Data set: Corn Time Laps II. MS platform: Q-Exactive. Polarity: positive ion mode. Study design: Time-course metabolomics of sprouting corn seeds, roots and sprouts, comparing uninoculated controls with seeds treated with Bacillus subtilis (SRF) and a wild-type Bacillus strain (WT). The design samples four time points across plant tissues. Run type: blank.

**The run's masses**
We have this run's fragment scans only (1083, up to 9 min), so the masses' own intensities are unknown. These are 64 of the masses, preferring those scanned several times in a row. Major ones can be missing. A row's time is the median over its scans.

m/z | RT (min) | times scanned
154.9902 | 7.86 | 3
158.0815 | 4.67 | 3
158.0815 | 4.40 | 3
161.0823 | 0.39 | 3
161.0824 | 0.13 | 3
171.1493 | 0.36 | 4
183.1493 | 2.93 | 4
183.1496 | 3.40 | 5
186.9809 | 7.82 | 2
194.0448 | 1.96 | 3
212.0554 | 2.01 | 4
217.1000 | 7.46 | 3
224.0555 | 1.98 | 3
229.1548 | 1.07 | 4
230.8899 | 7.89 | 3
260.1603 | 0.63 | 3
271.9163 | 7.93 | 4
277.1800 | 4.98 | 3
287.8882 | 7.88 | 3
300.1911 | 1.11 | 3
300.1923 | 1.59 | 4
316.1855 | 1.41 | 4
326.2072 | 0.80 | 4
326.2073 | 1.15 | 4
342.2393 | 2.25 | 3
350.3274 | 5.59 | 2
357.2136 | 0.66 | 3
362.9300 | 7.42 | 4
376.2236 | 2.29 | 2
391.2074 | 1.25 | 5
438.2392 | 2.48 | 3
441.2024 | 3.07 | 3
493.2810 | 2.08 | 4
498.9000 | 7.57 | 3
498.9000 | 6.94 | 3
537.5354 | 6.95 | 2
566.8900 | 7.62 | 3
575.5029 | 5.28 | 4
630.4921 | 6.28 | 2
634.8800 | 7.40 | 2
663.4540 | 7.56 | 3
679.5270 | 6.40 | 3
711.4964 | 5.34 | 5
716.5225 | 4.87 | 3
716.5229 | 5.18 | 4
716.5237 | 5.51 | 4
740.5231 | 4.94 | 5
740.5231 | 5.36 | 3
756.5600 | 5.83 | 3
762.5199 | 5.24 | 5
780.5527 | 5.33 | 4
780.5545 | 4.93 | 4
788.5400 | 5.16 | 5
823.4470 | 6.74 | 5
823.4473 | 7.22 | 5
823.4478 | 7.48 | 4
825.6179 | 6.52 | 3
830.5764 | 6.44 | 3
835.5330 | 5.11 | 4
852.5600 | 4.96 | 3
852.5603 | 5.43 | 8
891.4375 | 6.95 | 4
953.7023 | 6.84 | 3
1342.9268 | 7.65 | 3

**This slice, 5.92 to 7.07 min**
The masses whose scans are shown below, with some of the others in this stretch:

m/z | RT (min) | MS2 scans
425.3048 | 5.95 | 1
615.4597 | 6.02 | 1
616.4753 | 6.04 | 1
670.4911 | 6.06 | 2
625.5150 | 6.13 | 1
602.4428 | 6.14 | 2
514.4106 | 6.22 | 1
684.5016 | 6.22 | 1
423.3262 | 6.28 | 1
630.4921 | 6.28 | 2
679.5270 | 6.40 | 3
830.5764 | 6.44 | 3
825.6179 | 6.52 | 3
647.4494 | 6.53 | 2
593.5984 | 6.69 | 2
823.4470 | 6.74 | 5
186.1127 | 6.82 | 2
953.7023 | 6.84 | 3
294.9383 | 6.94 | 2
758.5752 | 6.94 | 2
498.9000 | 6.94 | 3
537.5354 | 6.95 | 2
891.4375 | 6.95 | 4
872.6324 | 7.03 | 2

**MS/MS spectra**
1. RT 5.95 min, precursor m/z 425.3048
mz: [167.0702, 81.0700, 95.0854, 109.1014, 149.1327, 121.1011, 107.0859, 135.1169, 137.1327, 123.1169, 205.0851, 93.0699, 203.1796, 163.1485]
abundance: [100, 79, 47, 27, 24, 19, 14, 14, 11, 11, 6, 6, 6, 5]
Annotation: C28H41O3+; most likely C28H40O3 as [M+H]+. No structure assigned. Likely class: Prenol lipids.
Annotated peaks: 205.0851 = C12H13O3+; 203.1796 = C15H23+; 167.0702 = C9H11O3+; 163.1485 = C12H19+; 149.1327 = C11H17+; 137.1327 = C10H17+; 135.1169 = C10H15+; 123.1169 = C9H15+; 121.1011 = C9H13+; 109.1014 = C8H13+; 107.0859 = C8H11+; 95.0854 = C7H11+; 93.0699 = C7H9+; 81.0700 = C6H9+
Ranked candidates for C28H40O3 [M+H]+: COC1=CC(=O)C(C)=C(CC=C(C)CCC=C(C)CCC=C(C)CCC=C(C)C)C1=O (0.45); COC1=CC(=O)C(CC=C(C)CCC=C(C)CCC=C(C)CCC=C(C)C)=C(C)C1=O (in silico) (0.03); something else (0.52)

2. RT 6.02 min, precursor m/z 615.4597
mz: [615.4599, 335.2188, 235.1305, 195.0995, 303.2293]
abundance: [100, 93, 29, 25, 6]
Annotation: Ion formula probably C36H64NaO6+.
Annotated peaks: 615.4599 = C36H64NaO6+ precursor; 335.2188 = C18H32NaO4+; 303.2293 = C18H32NaO2+; 235.1305 = C12H20NaO3+; 195.0995 = C9H16NaO3+

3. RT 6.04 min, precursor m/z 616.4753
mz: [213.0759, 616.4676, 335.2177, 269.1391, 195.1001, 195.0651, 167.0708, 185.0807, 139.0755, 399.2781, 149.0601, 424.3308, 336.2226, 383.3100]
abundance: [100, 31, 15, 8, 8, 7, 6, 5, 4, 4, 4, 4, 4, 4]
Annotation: Ion formula probably C34H66NO8+.
Annotated peaks: 269.1391 = C14H21O5+; 213.0759 = C10H13O5+; 195.0651 = C10H11O4+; 185.0807 = C9H13O4+; 167.0708 = C9H11O3+; 149.0601 = C9H9O2+; 139.0755 = C8H11O2+

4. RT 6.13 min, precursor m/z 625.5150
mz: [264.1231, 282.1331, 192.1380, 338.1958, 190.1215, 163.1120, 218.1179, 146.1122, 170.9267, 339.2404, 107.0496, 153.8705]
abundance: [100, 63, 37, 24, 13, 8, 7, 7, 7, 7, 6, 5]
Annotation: Candidate ion formulas, none certain: C36H69N2O6+ 0.87. Assuming C36H69N2O6+: fragment formulas: 338.1958 C18H28NO5+, 282.1331 C14H20NO5+, 264.1231 C14H18NO4+, 218.1179 C13H16NO2+, 192.1380 C12H18NO+, 163.1120 C11H15O+, 107.0496 C7H7O+.

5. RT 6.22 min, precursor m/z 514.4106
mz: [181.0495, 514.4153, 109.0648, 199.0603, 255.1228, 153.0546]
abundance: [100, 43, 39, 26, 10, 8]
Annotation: Small ions: 153.0546 C8H9O3+, 109.0648 C7H9O+.

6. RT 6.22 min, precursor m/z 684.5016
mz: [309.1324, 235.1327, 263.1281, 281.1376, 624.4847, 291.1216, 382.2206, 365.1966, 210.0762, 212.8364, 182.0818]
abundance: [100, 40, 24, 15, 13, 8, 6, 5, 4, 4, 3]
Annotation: Candidate ion formulas, none certain: C38H70NO9+ 0.23.

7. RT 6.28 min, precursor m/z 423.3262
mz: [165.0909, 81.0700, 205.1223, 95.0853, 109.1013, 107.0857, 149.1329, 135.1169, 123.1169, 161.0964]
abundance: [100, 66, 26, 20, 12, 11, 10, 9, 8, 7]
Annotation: Ion formula C29H43O2+; adduct and structure open. Likely class: Prenol lipids.
Annotated peaks: 205.1223 = C13H17O2+; 165.0909 = C10H13O2+; 161.0964 = C11H13O+; 149.1329 = C11H17+; 135.1169 = C10H15+; 123.1169 = C9H15+; 109.1013 = C8H13+; 107.0857 = C8H11+; 95.0853 = C7H11+; 81.0700 = C6H9+
Ranked candidates: CC(C)=CCCC(C)=CC=CC(C)=CCCC1(C)CCc2c(C)c(O)c(C)c(C)c2O1 as [M+H]+ (0.22); Vatiquinone, CC(C)=CCCC(C)=CCCC(C)=CCCC(C)(O)CCC1=C(C)C(=O)C(C)=C(C)C1=O as [M+H-H2O]+ (0.21); something else (0.57)

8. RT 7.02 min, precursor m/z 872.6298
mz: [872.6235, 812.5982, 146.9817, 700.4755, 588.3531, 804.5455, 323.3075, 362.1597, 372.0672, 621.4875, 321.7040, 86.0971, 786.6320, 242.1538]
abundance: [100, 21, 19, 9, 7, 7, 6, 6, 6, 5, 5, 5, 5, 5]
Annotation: Mass differences fit C3H2O3 to 786.6320. Small ions: 86.0971 C5H12N+. Possible markers: 86.0971 (leucine or isoleucine immonium).

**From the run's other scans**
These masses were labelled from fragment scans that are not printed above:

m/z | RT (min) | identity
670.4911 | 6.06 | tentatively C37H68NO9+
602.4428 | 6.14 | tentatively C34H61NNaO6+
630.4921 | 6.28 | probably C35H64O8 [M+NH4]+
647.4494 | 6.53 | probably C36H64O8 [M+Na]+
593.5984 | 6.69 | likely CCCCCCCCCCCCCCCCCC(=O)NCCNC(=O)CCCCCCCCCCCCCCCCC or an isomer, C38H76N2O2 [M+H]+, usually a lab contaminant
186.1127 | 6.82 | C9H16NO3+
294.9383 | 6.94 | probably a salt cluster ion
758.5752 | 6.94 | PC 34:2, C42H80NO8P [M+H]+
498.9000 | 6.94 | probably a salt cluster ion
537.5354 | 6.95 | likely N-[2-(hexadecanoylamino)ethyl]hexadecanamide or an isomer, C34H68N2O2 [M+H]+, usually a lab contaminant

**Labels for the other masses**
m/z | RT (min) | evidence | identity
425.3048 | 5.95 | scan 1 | probably C28H40O3 [M+H]+
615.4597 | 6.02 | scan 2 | tentatively C36H64NaO6+
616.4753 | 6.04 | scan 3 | tentatively C34H66NO8+
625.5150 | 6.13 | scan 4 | unassigned
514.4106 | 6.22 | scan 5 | unassigned
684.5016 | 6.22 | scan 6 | unassigned
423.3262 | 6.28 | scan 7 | C29H43O2+
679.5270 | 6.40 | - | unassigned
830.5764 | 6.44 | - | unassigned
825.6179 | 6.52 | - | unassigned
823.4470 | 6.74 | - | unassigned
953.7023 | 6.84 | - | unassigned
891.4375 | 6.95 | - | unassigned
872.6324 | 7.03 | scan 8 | unassigned